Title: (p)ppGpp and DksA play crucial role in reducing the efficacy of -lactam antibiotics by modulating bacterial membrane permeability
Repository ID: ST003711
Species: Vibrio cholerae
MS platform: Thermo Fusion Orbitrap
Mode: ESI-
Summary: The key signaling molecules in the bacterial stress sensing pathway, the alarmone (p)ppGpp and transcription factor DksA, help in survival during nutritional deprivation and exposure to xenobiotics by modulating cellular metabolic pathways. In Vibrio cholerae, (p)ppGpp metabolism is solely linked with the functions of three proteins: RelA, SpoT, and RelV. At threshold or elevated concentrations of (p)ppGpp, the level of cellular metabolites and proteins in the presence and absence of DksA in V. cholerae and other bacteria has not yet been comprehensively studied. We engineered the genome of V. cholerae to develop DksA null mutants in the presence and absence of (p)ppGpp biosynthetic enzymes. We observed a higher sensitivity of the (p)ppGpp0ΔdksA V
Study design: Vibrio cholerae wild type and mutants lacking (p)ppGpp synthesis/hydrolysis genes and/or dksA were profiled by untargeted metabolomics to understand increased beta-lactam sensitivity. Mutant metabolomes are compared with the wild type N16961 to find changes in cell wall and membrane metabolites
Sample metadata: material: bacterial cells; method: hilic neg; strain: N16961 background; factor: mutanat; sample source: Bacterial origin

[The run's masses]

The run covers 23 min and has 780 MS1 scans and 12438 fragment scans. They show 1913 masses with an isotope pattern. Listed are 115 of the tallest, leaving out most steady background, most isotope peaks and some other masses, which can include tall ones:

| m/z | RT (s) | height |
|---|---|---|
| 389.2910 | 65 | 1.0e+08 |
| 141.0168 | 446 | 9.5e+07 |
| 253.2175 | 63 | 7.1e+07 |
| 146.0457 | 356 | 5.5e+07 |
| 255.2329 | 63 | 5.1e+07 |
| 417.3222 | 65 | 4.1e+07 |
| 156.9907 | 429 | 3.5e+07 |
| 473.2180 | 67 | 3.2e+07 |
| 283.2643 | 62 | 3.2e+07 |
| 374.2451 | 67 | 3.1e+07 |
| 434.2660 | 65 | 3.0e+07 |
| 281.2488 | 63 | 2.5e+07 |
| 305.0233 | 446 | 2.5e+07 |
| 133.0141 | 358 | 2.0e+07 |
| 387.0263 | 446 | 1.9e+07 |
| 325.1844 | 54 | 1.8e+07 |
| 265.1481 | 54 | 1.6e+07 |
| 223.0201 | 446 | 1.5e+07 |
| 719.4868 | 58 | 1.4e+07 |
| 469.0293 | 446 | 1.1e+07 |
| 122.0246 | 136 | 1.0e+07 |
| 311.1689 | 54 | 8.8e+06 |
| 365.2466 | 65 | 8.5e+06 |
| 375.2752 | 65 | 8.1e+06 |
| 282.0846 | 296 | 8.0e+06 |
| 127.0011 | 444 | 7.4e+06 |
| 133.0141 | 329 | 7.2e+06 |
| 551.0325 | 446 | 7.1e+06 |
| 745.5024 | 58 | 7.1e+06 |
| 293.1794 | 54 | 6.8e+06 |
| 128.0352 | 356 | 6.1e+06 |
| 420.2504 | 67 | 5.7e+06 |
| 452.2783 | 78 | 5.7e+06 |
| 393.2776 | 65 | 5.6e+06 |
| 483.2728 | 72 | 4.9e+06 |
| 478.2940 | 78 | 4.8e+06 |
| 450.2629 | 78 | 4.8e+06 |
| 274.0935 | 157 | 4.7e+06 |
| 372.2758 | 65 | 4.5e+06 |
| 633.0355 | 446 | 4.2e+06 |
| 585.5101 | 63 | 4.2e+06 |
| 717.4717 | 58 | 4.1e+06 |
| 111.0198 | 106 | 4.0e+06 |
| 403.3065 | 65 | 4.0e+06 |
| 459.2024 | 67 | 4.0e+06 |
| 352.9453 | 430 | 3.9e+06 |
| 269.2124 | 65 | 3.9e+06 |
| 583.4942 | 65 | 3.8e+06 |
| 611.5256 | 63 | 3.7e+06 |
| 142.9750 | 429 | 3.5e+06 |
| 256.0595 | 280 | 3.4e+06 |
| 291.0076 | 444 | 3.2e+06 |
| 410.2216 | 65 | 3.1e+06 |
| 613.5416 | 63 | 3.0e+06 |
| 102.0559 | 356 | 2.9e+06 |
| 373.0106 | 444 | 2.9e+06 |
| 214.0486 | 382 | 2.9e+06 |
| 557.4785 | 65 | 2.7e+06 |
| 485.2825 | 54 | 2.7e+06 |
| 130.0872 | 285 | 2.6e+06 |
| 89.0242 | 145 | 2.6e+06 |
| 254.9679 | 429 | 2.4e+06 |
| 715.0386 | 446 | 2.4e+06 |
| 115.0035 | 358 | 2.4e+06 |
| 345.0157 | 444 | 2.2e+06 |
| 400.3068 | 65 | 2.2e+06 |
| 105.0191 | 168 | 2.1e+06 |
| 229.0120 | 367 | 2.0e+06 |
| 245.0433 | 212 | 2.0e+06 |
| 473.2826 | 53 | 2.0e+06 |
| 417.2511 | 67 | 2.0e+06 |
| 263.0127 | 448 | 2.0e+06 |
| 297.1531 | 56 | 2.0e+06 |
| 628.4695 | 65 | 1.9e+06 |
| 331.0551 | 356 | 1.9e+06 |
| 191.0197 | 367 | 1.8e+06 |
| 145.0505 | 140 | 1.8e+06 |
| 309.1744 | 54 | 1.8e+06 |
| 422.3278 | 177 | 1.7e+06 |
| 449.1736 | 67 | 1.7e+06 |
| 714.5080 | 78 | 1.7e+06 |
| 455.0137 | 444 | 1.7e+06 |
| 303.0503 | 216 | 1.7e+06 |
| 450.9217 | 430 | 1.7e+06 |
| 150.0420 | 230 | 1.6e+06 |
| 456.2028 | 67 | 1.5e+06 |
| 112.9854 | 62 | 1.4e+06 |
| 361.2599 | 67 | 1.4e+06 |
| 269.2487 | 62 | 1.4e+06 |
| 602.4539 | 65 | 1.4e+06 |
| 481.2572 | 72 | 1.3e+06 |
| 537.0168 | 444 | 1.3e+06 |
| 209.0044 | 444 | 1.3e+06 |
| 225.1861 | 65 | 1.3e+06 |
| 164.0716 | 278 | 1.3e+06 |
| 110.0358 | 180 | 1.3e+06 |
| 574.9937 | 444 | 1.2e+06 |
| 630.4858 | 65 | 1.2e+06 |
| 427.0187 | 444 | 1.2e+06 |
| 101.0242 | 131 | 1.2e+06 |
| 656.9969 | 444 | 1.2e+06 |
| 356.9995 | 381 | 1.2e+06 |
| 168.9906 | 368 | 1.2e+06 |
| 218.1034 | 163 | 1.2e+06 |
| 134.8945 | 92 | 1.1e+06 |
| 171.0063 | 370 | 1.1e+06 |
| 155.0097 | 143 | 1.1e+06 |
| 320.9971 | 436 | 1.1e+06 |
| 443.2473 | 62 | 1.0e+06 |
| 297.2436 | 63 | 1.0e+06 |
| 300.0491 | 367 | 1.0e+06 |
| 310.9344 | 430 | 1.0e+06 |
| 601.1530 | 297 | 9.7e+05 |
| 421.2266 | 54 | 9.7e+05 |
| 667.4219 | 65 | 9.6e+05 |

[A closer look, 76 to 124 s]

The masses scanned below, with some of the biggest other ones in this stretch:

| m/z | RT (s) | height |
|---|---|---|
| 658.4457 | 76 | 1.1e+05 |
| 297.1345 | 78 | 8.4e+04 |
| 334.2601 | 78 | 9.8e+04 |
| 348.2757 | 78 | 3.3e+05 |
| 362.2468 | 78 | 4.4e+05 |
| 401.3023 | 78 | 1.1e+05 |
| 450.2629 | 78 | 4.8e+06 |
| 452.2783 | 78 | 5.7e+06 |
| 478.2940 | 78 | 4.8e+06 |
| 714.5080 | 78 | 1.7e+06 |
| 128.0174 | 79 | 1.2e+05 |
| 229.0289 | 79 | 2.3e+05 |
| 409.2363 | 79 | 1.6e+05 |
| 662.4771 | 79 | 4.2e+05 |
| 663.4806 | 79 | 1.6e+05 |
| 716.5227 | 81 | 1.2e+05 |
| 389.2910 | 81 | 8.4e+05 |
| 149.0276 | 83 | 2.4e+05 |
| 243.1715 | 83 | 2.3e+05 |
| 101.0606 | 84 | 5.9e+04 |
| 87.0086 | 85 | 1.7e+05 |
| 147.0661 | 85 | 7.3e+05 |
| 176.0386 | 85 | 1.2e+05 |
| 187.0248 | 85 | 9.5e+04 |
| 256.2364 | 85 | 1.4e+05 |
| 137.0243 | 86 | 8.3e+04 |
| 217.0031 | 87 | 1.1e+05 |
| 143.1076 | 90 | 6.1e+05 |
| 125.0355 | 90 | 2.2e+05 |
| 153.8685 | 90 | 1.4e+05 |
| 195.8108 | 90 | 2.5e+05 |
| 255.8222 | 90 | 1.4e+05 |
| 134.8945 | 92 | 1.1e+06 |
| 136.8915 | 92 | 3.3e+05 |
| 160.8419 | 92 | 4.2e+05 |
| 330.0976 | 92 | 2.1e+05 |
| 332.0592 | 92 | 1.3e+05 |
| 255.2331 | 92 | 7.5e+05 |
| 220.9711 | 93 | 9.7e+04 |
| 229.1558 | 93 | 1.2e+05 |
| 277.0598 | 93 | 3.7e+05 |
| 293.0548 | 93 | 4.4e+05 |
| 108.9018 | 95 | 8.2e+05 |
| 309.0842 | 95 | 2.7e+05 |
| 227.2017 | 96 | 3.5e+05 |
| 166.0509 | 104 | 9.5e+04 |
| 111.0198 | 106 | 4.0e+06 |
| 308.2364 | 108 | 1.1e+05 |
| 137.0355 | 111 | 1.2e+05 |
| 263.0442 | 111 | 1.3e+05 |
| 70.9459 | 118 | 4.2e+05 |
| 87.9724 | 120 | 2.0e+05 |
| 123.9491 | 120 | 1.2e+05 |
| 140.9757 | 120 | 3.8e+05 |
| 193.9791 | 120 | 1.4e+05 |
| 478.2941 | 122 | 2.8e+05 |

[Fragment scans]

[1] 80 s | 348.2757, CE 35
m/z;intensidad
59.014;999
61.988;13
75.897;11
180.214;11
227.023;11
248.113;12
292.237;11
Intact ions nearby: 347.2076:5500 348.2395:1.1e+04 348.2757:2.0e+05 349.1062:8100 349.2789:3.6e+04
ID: Tentative composition C18H38NO5-.
Annotated peaks:
59.014 C2H3O2-

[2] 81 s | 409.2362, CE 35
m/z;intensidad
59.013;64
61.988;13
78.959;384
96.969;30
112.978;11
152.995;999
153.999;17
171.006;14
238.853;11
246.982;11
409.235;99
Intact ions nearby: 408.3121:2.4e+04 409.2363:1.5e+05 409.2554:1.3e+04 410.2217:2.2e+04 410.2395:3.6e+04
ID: Probably LPA 16:0, C19H39O7P, as [M-H]-.
Annotated peaks:
59.013 C2H3O2-
78.959 O3P-
152.995 C3H6O5P-
409.235 precursor

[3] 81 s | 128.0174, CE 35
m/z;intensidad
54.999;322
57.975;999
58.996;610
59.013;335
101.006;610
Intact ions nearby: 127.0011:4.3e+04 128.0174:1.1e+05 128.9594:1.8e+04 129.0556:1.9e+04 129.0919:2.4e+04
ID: C5H6NOS-; most likely C5H7NOS as [M-H]-. No structure assigned. This scan alone may not settle the call.
Annotated peaks:
57.975 CNS-
58.996 C2H3S-
101.006 C4H5OS-

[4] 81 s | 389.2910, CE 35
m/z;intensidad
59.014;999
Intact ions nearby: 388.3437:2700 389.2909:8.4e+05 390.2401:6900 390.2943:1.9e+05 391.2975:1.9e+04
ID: Ion formula C21H41O6-; adduct and structure open. This scan alone may not settle the call.
Annotated peaks:
59.014 C2H3O2-

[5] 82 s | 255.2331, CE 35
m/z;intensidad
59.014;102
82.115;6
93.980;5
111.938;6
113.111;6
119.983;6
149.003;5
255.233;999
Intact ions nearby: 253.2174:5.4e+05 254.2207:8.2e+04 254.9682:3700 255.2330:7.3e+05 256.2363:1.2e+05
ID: Tentative composition C16H31O2-. Possibly formed in the source.
Annotated peaks:
59.014 C2H3O2-
255.233 precursor

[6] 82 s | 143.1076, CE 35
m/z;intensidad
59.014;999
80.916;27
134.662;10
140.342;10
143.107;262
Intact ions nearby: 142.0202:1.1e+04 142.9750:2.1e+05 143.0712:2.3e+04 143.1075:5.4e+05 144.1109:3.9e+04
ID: C8H15O2-; most likely C8H16O2 as [M-H]-. No structure assigned.
Annotated peaks:
59.014 C2H3O2-
143.107 precursor
Structure candidates for C8H16O2 [M-H]-, most likely first:
octanoate, CCCCCCCC(=O)O: 0.27
Hexyl acetate, CCCCCCOC(C)=O: 0.06
other: 0.67

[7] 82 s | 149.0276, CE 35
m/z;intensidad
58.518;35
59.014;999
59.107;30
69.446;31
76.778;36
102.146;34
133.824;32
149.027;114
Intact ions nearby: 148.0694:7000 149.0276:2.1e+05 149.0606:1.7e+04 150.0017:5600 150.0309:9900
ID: C5H9O3S-; most likely C5H10O3S as [M-H]-. No structure assigned. This scan alone may not settle the call.
Annotated peaks:
59.014 C2H3O2-
149.027 precursor

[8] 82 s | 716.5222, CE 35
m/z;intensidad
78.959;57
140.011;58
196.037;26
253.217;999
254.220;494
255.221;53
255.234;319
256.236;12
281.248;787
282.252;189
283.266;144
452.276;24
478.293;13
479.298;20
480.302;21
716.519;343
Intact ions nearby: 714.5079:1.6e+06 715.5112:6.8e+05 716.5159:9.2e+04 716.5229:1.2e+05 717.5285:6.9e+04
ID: C39H75NO8P-; most likely C39H76NO8P as [M-H]-. No structure assigned. Likely class: Glycerophospholipids.
Annotated peaks:
78.959 O3P-
140.011 C2H7NO4P-
253.217 C16H29O2-
281.248 C18H33O2-
716.519 precursor

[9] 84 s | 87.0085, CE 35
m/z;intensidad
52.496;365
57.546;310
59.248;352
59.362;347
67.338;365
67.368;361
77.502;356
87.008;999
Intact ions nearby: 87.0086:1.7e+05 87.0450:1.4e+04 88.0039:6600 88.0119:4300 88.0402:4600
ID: Tentative composition C3H3O3-. Possibly formed in the source. Some main peaks are unassigned, so the spectrum may be mixed.

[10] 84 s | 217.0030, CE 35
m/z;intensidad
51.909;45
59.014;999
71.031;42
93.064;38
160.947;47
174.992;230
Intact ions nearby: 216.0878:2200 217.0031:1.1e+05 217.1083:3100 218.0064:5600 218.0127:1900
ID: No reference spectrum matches. Candidate ion formulas, none certain: C4H11O6P2-, score 0.22. Neutral losses: C2H2O to 174.992.

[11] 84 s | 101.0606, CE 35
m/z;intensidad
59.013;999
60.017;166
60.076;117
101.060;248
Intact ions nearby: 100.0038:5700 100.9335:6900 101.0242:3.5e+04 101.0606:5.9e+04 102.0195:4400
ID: Tentative composition C5H9O2-.
Annotated peaks:
59.013 C2H3O2-
101.060 precursor

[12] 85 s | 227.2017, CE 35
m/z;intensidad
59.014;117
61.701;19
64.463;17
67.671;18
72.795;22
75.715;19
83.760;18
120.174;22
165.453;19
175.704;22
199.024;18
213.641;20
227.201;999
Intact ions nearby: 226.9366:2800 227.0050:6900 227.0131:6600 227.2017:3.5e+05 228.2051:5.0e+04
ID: Ion formula C14H27O2-; adduct and structure open. This scan alone may not settle the call.

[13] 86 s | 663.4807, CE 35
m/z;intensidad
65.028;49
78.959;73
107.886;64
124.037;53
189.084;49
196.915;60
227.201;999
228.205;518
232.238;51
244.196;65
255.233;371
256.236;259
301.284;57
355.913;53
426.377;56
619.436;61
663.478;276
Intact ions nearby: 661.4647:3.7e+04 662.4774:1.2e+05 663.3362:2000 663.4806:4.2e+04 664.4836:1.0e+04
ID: [M-H]- of PE 30:0, C35H70NO8P. The selected precursor is its M+1 isotope peak.

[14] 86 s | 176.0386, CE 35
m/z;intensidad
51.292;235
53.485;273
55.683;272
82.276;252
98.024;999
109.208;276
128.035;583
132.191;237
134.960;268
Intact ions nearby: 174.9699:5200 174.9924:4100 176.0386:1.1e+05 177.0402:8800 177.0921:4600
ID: Tentatively N-formyl-l-methionine, CSCCC(NC=O)C(=O)O or a related isomer (C6H11NO3S, [M-H]-). Some main peaks are unassigned, so the spectrum may be mixed.

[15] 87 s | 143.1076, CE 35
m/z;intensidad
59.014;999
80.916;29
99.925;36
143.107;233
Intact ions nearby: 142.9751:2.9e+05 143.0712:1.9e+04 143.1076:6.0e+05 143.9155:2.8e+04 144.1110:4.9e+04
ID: C8H15O2-; most likely C8H16O2 as [M-H]-. No structure assigned.
Annotated peaks:
59.014 C2H3O2-
143.107 precursor
Structure candidates for C8H16O2 [M-H]-, most likely first:
Hexyl acetate, CCCCCCOC(C)=O: 0.09
octanoate, CCCCCCCC(=O)O: 0.09
other: 0.82

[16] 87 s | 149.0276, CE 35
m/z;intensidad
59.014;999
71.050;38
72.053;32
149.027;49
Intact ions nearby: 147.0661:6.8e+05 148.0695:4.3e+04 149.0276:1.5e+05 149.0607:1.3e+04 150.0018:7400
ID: C5H9O3S-; most likely C5H10O3S as [M-H]-. No structure assigned.
Annotated peaks:
59.014 C2H3O2-
149.027 precursor

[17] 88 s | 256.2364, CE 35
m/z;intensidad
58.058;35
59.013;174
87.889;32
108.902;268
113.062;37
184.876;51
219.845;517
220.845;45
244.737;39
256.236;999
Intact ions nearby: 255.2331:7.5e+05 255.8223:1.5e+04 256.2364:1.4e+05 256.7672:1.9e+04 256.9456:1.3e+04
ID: Ion formula C16H31O2-; adduct and structure open. The selected precursor is its M+1 isotope peak.

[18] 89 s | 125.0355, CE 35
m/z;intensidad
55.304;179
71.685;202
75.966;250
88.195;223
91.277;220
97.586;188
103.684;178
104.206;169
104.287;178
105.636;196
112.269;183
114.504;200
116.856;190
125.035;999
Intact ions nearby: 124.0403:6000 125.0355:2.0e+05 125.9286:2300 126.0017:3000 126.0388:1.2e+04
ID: Tentative composition C5H5N2O2-. This scan alone may not settle the call. Some main peaks are unassigned, so the spectrum may be mixed.

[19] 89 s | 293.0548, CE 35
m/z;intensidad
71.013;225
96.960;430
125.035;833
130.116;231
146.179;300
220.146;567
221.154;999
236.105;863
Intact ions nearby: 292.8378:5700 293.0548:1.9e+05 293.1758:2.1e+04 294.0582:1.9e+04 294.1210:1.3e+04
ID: Tentative composition C10H14ClN2O6-. This scan alone may not settle the call. Some main peaks are unassigned, so the spectrum may be mixed.

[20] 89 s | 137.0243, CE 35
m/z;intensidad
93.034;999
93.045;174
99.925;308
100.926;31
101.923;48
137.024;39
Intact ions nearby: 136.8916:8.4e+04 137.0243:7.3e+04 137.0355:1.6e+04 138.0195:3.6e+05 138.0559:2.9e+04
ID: C7H5O3-; most likely C7H6O3 as [M-H]-. No structure assigned. This scan alone may not settle the call. The spectrum may be mixed.
Annotated peaks:
93.034 C6H5O-
137.024 precursor
Structure candidates for C7H6O3 [M-H]-, most likely first:
Salicylic acid, O=C(O)c1ccccc1O: 0.27
4-Hydroxybenzoic acid, O=C(O)c1ccc(O)cc1: 0.11
3-(furan-3-yl)prop-2-enoic acid, O=C(O)C=Cc1ccoc1: 0.06
other: 0.56

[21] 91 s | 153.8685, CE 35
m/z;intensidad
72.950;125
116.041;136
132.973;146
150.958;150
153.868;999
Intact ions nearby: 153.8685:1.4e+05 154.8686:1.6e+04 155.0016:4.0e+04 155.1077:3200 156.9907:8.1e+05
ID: Likely inorganic or metal-containing ion.

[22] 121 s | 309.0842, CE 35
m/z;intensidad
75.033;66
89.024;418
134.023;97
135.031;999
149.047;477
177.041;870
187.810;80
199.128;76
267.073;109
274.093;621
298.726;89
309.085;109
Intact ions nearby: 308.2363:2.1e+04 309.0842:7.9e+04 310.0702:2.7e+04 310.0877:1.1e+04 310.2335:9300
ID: C12H13N4O6-; most likely C12H14N4O6 as [M-H]-. No structure assigned.
Annotated peaks:
89.024 C3H5O3-
135.031 C5H3N4O-
149.047 C6H5N4O-
177.041 C7H5N4O2-
267.073 C10H11N4O5-
309.085 precursor

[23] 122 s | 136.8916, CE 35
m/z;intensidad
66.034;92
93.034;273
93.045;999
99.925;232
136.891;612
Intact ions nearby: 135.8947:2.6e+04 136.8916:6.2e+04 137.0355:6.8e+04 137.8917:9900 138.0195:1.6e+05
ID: Likely inorganic or metal-containing ion. This scan alone may not settle the call. The spectrum may be mixed.

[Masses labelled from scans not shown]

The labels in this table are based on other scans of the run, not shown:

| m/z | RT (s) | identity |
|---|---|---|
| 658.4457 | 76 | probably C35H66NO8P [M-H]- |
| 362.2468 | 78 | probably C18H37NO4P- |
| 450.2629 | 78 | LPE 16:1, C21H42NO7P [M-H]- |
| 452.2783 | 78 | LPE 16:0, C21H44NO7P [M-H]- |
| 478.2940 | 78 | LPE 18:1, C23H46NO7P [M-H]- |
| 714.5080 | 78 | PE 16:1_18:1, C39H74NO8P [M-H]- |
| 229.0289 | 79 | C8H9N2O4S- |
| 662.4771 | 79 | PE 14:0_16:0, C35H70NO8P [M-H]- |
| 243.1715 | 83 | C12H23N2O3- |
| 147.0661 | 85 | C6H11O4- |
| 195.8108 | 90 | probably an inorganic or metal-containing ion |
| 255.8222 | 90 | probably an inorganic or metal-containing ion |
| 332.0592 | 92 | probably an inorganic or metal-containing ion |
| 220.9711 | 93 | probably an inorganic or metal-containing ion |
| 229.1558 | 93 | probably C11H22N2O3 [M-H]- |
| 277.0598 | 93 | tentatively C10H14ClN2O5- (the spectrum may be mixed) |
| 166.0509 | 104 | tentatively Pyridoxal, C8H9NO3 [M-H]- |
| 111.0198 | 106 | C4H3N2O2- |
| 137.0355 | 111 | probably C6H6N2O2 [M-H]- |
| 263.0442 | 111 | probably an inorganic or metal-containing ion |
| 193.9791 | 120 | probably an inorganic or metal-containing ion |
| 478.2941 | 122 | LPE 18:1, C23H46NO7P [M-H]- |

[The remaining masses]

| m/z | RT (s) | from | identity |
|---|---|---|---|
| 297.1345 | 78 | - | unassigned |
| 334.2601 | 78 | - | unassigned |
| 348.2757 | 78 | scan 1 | tentatively C18H38NO5- |
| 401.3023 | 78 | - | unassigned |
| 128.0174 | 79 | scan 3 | probably C5H7NOS [M-H]- |
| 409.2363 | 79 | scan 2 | likely LPA 16:0, C19H39O7P [M-H]- |
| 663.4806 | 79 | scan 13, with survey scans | probably an isotope peak of 662.4771 |
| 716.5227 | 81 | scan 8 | probably C39H76NO8P [M-H]- |
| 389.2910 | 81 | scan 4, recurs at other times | probably C21H41O6- (perhaps background, or a peak's tail) |
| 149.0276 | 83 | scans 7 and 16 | probably C5H10O3S [M-H]- |
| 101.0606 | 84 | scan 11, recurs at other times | tentatively C5H9O2- (perhaps background, or a peak's tail) |
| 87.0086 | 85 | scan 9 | tentatively C3H3O3- (the spectrum may be mixed) |
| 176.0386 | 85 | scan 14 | tentatively N-formyl-l-methionine or an isomer, C6H11NO3S [M-H]- (the spectrum may be mixed) |
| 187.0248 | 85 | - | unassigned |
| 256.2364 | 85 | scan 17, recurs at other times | perhaps an isotope peak of C16H31O2- (perhaps background, or a peak's tail) |
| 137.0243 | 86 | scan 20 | probably C7H6O3 [M-H]- (the spectrum may be mixed) |
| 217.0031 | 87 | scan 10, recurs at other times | unassigned (perhaps background, or a peak's tail) |
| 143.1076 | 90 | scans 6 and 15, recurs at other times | probably C8H16O2 [M-H]- (perhaps background, or a peak's tail) |
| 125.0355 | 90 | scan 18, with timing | C5H5N2O2-, probably an in-source fragment of the molecule that gives 293.0548 (tentatively C10H14ClN2O6-) |
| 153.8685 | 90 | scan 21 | probably an inorganic or metal-containing ion |
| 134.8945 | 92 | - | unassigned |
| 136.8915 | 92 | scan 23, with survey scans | probably an isotope peak of 134.8945 |
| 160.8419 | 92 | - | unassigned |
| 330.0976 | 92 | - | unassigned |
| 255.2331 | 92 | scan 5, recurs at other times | tentatively C16H31O2- (perhaps background, or a peak's tail) |
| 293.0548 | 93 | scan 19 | tentatively C10H14ClN2O6- (the spectrum may be mixed) |
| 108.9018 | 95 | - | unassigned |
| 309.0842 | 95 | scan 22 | probably C12H14N4O6 [M-H]- |
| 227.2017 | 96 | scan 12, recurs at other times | probably C14H27O2- (perhaps background, or a peak's tail) |
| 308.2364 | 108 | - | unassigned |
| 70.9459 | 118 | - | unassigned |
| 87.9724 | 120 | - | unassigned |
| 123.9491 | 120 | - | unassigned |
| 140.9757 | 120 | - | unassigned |